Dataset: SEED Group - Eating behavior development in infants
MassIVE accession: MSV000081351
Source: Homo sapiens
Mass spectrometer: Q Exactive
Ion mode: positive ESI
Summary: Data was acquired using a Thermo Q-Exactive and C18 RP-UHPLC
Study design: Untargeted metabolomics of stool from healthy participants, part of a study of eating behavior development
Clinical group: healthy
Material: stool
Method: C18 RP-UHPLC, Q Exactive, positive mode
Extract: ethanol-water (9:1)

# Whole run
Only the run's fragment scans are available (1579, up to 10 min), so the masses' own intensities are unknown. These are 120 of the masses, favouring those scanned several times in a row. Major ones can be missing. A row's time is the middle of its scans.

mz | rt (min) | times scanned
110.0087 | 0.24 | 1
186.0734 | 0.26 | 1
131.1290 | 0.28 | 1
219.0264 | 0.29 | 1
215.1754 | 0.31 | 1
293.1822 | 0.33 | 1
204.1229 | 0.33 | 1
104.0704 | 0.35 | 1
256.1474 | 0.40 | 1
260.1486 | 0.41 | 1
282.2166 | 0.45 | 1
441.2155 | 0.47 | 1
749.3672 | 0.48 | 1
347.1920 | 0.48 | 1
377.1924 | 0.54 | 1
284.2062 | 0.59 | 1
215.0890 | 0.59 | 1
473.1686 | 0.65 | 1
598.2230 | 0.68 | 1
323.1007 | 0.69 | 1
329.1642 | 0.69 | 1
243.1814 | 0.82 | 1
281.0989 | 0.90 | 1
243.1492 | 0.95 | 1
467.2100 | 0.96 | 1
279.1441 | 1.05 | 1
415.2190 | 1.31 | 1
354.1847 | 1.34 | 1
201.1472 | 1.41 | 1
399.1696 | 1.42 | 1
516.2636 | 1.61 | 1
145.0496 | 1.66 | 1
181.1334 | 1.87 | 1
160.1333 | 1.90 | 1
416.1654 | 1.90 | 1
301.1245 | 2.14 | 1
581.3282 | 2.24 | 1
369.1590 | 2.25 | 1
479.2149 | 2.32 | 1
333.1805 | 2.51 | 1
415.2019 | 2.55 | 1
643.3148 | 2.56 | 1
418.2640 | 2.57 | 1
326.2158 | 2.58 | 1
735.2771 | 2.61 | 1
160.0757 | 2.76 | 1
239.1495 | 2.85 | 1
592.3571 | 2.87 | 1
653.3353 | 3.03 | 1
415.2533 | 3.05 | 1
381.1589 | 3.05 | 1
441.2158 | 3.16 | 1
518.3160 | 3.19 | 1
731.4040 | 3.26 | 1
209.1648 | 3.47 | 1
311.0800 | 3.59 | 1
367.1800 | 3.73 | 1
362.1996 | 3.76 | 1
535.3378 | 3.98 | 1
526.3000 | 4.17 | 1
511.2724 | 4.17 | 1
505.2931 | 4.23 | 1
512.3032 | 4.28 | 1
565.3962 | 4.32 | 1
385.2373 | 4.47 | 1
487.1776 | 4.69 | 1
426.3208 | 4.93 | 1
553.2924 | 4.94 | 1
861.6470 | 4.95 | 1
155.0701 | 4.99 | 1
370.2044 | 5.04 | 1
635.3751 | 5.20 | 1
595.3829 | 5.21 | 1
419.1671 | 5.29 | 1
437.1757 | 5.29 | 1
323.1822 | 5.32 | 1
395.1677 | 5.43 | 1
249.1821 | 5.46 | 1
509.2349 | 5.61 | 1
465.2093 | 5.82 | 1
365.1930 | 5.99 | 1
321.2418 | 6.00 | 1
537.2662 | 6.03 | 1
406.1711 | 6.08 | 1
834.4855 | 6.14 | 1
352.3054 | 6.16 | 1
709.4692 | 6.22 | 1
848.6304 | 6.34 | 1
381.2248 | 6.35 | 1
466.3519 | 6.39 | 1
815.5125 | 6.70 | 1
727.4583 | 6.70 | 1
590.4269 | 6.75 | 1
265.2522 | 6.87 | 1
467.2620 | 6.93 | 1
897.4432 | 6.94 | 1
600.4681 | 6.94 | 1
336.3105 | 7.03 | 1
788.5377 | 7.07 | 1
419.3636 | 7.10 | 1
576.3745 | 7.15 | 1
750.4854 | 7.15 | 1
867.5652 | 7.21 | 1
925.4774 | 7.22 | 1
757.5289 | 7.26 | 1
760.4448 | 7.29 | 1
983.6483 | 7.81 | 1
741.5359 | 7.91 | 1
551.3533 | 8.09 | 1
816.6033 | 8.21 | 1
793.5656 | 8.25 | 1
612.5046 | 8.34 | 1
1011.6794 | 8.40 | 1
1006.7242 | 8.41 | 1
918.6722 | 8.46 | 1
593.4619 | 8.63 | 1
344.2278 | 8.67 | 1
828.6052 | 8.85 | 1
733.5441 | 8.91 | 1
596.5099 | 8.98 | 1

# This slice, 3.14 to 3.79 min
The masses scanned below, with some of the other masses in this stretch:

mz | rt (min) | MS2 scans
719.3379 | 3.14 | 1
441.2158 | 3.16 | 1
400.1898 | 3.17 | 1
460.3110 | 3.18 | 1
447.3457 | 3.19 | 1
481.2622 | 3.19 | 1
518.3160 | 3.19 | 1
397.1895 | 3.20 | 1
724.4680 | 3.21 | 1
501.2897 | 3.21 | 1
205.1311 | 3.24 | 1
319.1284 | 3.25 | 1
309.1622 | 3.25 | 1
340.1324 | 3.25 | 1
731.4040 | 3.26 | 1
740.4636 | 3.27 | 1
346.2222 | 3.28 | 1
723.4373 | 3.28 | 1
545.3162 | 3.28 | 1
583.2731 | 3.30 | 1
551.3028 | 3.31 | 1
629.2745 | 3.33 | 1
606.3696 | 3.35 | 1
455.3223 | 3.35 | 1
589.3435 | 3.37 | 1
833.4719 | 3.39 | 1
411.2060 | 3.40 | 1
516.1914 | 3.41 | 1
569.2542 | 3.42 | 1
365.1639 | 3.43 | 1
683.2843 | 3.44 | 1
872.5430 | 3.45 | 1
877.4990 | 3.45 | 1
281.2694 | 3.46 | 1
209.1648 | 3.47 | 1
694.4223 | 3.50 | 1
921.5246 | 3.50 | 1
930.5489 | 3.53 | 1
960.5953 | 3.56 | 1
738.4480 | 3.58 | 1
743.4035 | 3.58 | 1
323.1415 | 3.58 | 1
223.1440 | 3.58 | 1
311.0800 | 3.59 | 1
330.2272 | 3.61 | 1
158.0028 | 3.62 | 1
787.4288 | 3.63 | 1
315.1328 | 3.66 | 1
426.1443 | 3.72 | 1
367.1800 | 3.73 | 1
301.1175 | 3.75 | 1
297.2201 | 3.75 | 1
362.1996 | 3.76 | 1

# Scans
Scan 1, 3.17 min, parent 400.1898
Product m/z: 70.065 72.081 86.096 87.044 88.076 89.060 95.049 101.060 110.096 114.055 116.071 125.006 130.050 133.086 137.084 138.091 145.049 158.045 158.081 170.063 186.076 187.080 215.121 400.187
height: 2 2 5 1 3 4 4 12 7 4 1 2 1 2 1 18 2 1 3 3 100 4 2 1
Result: Small ions: 138.091 C8H12NO+, 110.096 C7H12N+, 101.060 C5H9O2+, 86.096 C5H12N+. Ranked ion formulas (unconfirmed): C18H30N3O5S+ 0.48. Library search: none.

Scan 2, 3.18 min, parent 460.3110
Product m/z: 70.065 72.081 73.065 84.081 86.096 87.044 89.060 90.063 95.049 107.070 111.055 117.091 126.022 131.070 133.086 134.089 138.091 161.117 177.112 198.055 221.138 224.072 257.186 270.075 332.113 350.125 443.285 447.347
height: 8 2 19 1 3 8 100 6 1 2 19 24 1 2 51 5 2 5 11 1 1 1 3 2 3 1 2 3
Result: Likely PEG-10EO, CCOCCOCCOCCOCCOCCOCCOCCOCCOCCO (C20H42O10, [M+NH4]+). Likely class: Organooxygen compounds.
Possible structures for C20H42O10 [M+NH4]+ (probability):
PEG-10EO, CCOCCOCCOCCOCCOCCOCCOCCOCCOCCO, p=0.72
not listed, p=0.28
Peak assignments:
177.112 = C8H17O4+
161.117 = C8H17O3+
117.091 = C6H13O2+
89.060 = C4H9O2+
87.044 = C4H7O2+
73.065 = C4H9O+

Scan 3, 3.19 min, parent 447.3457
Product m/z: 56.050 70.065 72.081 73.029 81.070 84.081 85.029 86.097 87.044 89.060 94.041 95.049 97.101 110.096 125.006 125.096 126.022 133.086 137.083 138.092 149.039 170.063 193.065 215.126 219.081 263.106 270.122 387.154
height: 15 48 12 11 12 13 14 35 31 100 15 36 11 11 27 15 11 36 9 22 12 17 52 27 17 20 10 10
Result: Small ions: 138.092 C8H12NO+, 125.096 C8H13O+, 110.096 C7H12N+, 97.101 C7H13+, 95.049 C6H7O+, 89.060 C4H9O2+, 87.044 C4H7O2+, 86.097 C5H12N+, 85.029 C4H5O2+, 84.081 C5H10N+, 81.070 C6H9+, 73.029 C3H5O2+, 72.081 C4H10N+, 70.065 C4H8N+, 56.050 C3H6N+. Possible markers: 89.060 (polyethylene glycol unit), 86.097 (leucine or isoleucine immonium), 70.065 (proline immonium). No confident formula. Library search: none.

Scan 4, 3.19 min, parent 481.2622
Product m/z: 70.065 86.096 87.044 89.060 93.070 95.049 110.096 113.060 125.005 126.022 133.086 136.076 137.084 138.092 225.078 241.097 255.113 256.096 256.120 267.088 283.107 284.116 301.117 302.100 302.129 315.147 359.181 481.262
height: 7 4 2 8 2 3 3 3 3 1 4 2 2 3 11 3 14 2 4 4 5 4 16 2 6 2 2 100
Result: Small ions: 138.092 C8H12NO+, 136.076 C8H10NO+, 113.060 C6H9O2+, 110.096 C7H12N+, 95.049 C6H7O+, 93.070 C7H9+, 89.060 C4H9O2+, 87.044 C4H7O2+, 86.096 C5H12N+, 70.065 C4H8N+. Possible markers: 89.060 (polyethylene glycol unit), 86.096 (leucine or isoleucine immonium), 70.065 (proline immonium). No confident formula. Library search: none.

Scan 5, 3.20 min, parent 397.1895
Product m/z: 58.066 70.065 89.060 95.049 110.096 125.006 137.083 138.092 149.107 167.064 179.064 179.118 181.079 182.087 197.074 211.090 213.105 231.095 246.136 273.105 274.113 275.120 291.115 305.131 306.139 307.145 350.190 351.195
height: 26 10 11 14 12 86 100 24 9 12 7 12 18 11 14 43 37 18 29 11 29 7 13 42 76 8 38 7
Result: Small ions: 149.107 C9H13N2+, 138.092 C8H12NO+, 110.096 C7H12N+, 95.049 C6H7O+, 89.060 C4H9O2+, 70.065 C4H8N+, 58.066 C3H8N+. Ranked ion formulas (unconfirmed): C18H29N4O4S+ 0.11. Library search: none.

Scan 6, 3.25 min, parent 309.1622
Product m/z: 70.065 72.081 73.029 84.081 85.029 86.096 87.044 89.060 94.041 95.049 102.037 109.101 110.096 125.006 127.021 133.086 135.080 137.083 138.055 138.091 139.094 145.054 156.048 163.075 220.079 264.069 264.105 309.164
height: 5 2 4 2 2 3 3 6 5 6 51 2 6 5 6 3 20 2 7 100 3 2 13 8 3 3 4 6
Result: Small ions: 138.091 C8H12NO+, 138.055 C7H8NO2+, 135.080 C9H11O+, 110.096 C7H12N+, 95.049 C6H7O+, 89.060 C4H9O2+. Ranked ion formulas (unconfirmed): C16H25N2O2S+ 0.29. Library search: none.

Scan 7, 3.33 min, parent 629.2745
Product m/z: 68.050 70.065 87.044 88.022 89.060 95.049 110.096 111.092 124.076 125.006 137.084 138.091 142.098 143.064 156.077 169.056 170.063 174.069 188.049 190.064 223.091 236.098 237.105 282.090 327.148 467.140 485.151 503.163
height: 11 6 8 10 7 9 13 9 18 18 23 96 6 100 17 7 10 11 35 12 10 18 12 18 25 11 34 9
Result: Small ions: 142.098 C6H12N3O+, 138.091 C8H12NO+, 124.076 C7H10NO+, 111.092 C6H11N2+, 110.096 C7H12N+, 95.049 C6H7O+, 89.060 C4H9O2+, 87.044 C4H7O2+, 70.065 C4H8N+, 68.050 C4H6N+. No confident formula. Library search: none.

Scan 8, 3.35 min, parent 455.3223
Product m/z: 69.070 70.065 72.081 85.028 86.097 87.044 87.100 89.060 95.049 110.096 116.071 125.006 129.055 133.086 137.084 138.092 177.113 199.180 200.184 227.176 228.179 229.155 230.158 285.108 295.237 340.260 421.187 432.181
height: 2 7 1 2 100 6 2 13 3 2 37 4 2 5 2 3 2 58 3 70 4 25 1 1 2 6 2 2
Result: C23H43N4O5+; most likely C23H42N4O5 as [M+H]+. No structure assigned. Likely class: Polypeptides.
Peak assignments:
340.260 = C18H34N3O3+ (loss of C5H9NO2)
229.155 = C11H21N2O3+
227.176 = C12H23N2O2+
199.180 = C11H23N2O+
116.071 = C5H10NO2+
87.044 = C4H7O2+
86.097 = C5H12N+
70.065 = C4H8N+

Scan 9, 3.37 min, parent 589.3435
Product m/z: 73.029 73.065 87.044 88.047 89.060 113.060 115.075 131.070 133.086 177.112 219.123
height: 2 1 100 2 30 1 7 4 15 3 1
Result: Composition C26H53O14+; not identified further.
Peak assignments:
115.075 = C6H11O2+
89.060 = C4H9O2+
87.044 = C4H7O2+

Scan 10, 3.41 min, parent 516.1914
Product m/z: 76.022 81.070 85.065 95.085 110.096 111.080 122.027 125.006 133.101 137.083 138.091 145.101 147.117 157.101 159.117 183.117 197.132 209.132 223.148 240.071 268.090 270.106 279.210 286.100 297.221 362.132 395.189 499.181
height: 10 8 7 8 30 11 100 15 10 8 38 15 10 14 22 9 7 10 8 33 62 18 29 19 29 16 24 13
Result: Small ions: 159.117 C12H15+, 157.101 C12H13+, 147.117 C11H15+, 145.101 C11H13+, 138.091 C8H12NO+, 111.080 C7H11O+, 110.096 C7H12N+, 95.085 C7H11+, 85.065 C5H9O+, 81.070 C6H9+. No confident formula. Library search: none.

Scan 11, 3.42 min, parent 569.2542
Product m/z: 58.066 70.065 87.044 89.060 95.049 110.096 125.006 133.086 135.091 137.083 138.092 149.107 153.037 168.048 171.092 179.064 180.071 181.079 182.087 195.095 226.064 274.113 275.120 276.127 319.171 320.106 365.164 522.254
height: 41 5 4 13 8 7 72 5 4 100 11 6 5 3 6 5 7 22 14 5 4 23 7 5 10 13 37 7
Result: Small ions: 171.092 C11H11N2+, 149.107 C9H13N2+, 138.092 C8H12NO+, 110.096 C7H12N+, 95.049 C6H7O+, 89.060 C4H9O2+, 58.066 C3H8N+. No confident formula. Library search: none.

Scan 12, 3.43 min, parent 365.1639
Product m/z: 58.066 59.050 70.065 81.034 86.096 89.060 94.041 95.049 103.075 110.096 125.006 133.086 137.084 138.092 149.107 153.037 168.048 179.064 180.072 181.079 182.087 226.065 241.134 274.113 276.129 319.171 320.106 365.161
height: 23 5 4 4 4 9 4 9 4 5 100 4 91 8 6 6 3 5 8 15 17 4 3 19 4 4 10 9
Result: Ion formula probably C17H25N4O3S+.
Peak assignments:
365.161 = precursor
320.106 = C15H18N3O3S+ (loss of C2H7N)
274.113 = C15H18N2OS+•
226.065 = C9H12N3O2S+ (loss of C8H13NO)
182.087 = C9H14N2S+•
181.079 = C9H13N2S+ (loss of C8H12N2O3)
179.064 = C9H11N2S+ (loss of C8H14N2O3)
153.037 = C8H9OS+
149.107 = C9H13N2+
138.092 = C8H12NO+
137.084 = C8H11NO+•
125.006 = C6H5OS+
110.096 = C7H12N+
103.075 = C5H11O2+
95.049 = C6H7O+
70.065 = C4H8N+
59.050 = C3H7O+
58.066 = C3H8N+

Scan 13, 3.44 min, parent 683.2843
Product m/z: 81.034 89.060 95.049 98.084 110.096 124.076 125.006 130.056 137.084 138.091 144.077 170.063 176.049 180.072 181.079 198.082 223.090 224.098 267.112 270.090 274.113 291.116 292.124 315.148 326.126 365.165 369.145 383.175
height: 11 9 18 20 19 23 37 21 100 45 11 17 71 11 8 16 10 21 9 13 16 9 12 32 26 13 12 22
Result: Small ions: 144.077 C5H10N3O2+, 138.091 C8H12NO+, 124.076 C7H10NO+, 110.096 C7H12N+, 95.049 C6H7O+, 89.060 C4H9O2+, 81.034 C5H5O+. No confident formula. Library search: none.

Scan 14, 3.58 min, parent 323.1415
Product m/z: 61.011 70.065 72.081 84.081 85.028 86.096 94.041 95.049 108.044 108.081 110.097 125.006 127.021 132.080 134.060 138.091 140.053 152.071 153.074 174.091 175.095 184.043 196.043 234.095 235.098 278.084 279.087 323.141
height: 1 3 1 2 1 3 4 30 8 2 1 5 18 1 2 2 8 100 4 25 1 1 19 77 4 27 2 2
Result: Mass differences fit C2H7N to 278.084. Small ions: 152.071 C8H10NO2+, 108.044 C6H6NO+, 95.049 C6H7O+. Ranked ion formulas (unconfirmed): C16H23N2O3S+ 0.44. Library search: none.

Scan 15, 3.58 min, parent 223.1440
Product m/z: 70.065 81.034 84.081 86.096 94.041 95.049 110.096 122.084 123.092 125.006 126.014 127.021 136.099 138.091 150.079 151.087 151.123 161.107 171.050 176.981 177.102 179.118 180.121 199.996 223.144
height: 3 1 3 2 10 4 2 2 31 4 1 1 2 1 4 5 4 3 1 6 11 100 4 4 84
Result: Composition C12H19N2O2+; not identified further. Likely class: Diazines.
Peak assignments:
223.144 = precursor
179.118 = C10H15N2O+ (loss of C2H4O)
177.102 = C10H13N2O+ (loss of C2H6O)
151.087 = C8H11N2O+ (loss of C4H8O)
123.092 = C7H11N2+ (loss of C5H8O2)
95.049 = C6H7O+ (loss of C6H12N2O)
94.041 = C6H6O+•

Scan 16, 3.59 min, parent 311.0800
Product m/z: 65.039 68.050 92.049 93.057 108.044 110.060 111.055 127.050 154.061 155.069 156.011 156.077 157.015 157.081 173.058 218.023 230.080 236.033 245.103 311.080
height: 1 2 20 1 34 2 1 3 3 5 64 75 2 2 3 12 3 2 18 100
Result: Putatively Sulfadimethoxine (C12H14N4O4S, [M+H]+): COc1cc(NS(=O)(=O)c2ccc(N)cc2)nc(OC)n1 The isomer Sulfadoxine (COc1ncnc(NS(=O)(=O)c2ccc(N)cc2)c1OC) fits about as well. Class: Benzenoids > Benzene and substituted derivatives.
Peak assignments:
311.080 = precursor
245.103 = C12H13N4O2+ (loss of H2O2S)
218.023 = C6H8N3O4S+ (loss of C6H7N)
156.077 = C6H10N3O2+ (loss of C6H5NO2S)
156.011 = C6H6NO2S+ (loss of C6H9N3O2)
154.061 = C6H8N3O2+ (loss of C6H7NO2S)
127.050 = C5H7N2O2+ (loss of C7H8N2O2S)
110.060 = C6H8NO+
108.044 = C6H6NO+
92.049 = C6H6N+
65.039 = C5H5+

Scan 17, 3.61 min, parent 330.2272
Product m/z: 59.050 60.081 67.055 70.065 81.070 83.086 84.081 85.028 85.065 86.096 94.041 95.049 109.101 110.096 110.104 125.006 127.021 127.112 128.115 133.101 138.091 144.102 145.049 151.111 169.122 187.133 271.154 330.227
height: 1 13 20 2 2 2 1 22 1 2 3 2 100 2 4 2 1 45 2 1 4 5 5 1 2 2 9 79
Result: C17H32NO5+; most likely C17H31NO5 as [M+H]+. No structure assigned.
Peak assignments:
330.227 = precursor
271.154 = C14H23O5+ (loss of C3H9N)
145.049 = C6H9O4+ (loss of C11H23NO)
144.102 = C7H14NO2+ (loss of C10H18O3)
127.112 = C8H15O+
109.101 = C8H13+
85.028 = C4H5O2+
67.055 = C5H7+
60.081 = C3H10N+

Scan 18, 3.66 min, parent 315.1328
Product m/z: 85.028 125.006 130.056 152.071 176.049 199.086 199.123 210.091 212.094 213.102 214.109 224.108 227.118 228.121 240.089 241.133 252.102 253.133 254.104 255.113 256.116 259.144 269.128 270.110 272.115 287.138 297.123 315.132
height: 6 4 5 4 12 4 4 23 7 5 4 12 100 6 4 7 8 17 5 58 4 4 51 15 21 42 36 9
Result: C17H19N2O4+; most likely C17H18N2O4 as [M+H]+. No structure assigned. Likely class: Tetrapyrroles and derivatives.
Possible structures for C17H18N2O4 [M+H]+ (probability):
C=CC1=C(C)C(=O)NC1=Cc1[nH]c(C=O)c(CCC(=O)O)c1C, p=0.18
C=CC1=C(C)C(=Cc2[nH]c(C=O)c(CCC(=O)O)c2C)NC1=O, p=0.09
not listed, p=0.73
Peak assignments:
315.132 = precursor
297.123 = C17H17N2O3+ (loss of H2O)
287.138 = C16H19N2O3+ (loss of CO)
272.115 = C15H16N2O3+•
269.128 = C16H17N2O2+ (loss of CH2O2)
255.113 = C15H15N2O2+ (loss of C2H4O2)
253.133 = C16H17N2O+ (loss of CH2O3)
252.102 = C16H14NO2+ (loss of CH5NO2)
241.133 = C15H17N2O+ (loss of C2H2O3)
227.118 = C14H15N2O+ (loss of C3H4O3)
224.108 = C15H14NO+ (loss of C2H5NO3)
213.102 = C13H13N2O+ (loss of C4H6O3)
210.091 = C14H12NO+ (loss of C3H7NO3)
199.086 = C12H11N2O+ (loss of C5H8O3)
85.028 = C4H5O2+

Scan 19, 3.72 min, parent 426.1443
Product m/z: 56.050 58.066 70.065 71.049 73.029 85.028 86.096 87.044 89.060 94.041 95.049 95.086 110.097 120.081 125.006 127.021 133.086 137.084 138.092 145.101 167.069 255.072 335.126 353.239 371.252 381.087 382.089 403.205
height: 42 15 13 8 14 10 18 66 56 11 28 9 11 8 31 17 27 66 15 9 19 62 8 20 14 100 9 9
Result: Mass differences fit C2H7N to 381.087. Small ions: 145.101 C11H13+, 138.092 C8H12NO+, 120.081 C8H10N+, 110.097 C7H12N+, 95.086 C7H11+, 95.049 C6H7O+, 89.060 C4H9O2+, 87.044 C4H7O2+, 86.096 C5H12N+, 85.028 C4H5O2+, 73.029 C3H5O2+, 71.049 C4H7O+, 70.065 C4H8N+, 58.066 C3H8N+, 56.050 C3H6N+. Possible markers: 89.060 (polyethylene glycol unit), 86.096 (leucine or isoleucine immonium). No confident formula. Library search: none.

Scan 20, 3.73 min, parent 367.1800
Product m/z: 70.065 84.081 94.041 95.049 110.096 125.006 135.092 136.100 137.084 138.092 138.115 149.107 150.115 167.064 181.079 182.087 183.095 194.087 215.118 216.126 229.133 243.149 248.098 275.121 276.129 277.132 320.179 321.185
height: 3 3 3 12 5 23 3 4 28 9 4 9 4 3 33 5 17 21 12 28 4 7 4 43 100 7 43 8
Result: Small ions: 149.107 C9H13N2+, 138.092 C8H12NO+, 110.096 C7H12N+, 95.049 C6H7O+. No confident formula. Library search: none.

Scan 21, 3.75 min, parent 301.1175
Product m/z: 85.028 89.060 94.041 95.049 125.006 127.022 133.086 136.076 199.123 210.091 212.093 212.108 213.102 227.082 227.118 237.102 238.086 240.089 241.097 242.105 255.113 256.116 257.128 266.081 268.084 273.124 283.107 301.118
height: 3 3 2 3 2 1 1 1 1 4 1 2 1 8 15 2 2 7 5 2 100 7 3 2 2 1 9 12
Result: C16H17N2O4+; most likely C16H16N2O4 as [M+H]+. No structure assigned.
Possible structures for C16H16N2O4 [M+H]+ (probability):
C=CC1=C(C)C(=CC2=C(C)C(=CCC(=O)O)C(=O)N2)NC1=O (in silico), p=0.05
C=CC1=C(C)C(=O)NC1=CC1=C(C)C(=CCC(=O)O)C(=O)N1 (in silico), p=0.05
not listed, p=0.90
Peak assignments:
301.118 = precursor
283.107 = C16H15N2O3+ (loss of H2O)
255.113 = C15H15N2O2+ (loss of CH2O2)
241.097 = C14H13N2O2+ (loss of C2H4O2)
227.118 = C14H15N2O+ (loss of C2H2O3)
227.082 = C13H11N2O2+ (loss of C3H6O2)
210.091 = C14H12NO+ (loss of C2H5NO3)

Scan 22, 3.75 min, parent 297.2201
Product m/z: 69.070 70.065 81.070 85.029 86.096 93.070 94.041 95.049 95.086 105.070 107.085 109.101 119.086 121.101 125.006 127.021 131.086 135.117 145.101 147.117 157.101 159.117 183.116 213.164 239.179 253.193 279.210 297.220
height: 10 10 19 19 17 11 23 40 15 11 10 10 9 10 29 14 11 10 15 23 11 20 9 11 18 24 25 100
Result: Mass differences fit H2O to 279.210. Small ions: 159.117 C12H15+, 157.101 C12H13+, 147.117 C11H15+, 145.101 C11H13+, 135.117 C10H15+, 131.086 C10H11+, 121.101 C9H13+, 119.086 C9H11+, 109.101 C8H13+, 107.085 C8H11+, 105.070 C8H9+, 95.086 C7H11+, 95.049 C6H7O+, 93.070 C7H9+, 86.096 C5H12N+, 85.029 C4H5O2+, 81.070 C6H9+, 70.065 C4H8N+, 69.070 C5H9+. Possible markers: 86.096 (leucine or isoleucine immonium), 70.065 (proline immonium). No confident formula. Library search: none.

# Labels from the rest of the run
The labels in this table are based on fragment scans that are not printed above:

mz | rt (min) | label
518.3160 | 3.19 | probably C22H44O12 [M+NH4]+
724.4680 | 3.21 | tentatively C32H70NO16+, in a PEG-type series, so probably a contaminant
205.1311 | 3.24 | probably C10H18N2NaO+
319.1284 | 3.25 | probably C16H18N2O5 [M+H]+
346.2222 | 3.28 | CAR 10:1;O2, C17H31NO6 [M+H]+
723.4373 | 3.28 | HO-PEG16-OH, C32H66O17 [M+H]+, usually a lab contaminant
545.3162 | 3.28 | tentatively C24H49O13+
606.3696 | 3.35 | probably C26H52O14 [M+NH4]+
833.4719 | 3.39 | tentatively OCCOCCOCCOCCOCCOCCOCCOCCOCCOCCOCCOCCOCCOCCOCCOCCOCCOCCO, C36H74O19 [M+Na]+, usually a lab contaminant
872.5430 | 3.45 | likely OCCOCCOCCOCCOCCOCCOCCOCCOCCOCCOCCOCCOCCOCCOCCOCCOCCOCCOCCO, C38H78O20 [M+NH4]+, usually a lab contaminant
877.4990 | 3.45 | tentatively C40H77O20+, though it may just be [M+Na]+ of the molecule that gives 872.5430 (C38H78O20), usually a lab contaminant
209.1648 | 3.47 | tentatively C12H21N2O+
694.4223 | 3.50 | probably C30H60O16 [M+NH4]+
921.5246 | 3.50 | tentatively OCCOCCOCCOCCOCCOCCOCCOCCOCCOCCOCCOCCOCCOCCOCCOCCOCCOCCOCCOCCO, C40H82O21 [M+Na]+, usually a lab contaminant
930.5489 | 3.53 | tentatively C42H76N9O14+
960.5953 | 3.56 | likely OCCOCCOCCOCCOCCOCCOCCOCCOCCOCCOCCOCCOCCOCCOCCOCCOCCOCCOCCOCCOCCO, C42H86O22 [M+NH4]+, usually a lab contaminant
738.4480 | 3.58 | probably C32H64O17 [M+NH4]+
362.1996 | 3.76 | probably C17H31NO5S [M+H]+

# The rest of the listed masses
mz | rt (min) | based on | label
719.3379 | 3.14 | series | probably an ethoxylated polymer, one of a series 44.026 Da apart in neutral mass
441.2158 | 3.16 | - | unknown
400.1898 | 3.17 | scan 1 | unknown
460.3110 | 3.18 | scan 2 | likely PEG-10EO, C20H42O10 [M+NH4]+, usually a lab contaminant
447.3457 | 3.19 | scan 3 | unknown
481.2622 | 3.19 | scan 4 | unknown
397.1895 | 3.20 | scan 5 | unknown
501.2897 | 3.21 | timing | probably [M+H]+ of the molecule that gives 518.3160 (C22H44O12)
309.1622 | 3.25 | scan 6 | unknown
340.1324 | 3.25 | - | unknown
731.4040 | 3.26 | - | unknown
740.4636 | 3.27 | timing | probably [M+NH4]+ of the molecule that gives 723.4373 (HO-PEG16-OH), usually a lab contaminant
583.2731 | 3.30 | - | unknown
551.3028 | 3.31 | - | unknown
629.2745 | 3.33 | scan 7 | unknown
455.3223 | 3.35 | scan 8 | probably C23H42N4O5 [M+H]+
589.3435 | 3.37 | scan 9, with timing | probably [M+H]+ of the molecule that gives 606.3696 (C26H52O14)
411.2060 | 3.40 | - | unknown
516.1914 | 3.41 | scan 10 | unknown
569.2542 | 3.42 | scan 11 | unknown
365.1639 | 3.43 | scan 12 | tentatively C17H25N4O3S+
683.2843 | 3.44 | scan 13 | unknown
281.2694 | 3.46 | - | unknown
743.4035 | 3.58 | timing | probably [M+Na]+ of the molecule that gives 738.4480 (C32H64O17)
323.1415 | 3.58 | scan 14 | unknown
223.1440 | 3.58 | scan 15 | C12H19N2O2+
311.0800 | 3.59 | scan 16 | putatively Sulfadimethoxine or an isomer, C12H14N4O4S [M+H]+, often an added standard
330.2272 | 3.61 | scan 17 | probably C17H31NO5 [M+H]+
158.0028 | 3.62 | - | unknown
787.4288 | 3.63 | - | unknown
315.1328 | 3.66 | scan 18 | probably C17H18N2O4 [M+H]+
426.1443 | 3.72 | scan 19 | unknown
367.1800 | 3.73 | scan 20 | unknown
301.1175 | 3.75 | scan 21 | probably C16H16N2O4 [M+H]+
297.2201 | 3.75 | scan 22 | unknown

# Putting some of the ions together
- At 3.19 min, 2 masses probably come from one molecule, C22H44O12: 518.3160 [M+NH4]+ and 501.2897 [M+H]+.
- At 3.28 min, 2 masses probably come from one molecule, HO-PEG16-OH (C32H66O17), usually a lab contaminant: 723.4373 [M+H]+ and 740.4636 [M+NH4]+.
- At 3.35 min, 2 masses probably come from one molecule, C26H52O14: 606.3696 [M+NH4]+ and 589.3435 [M+H]+.
- At 3.58 min, 2 masses probably come from one molecule, C32H64O17: 738.4480 [M+NH4]+ and 743.4035 [M+Na]+.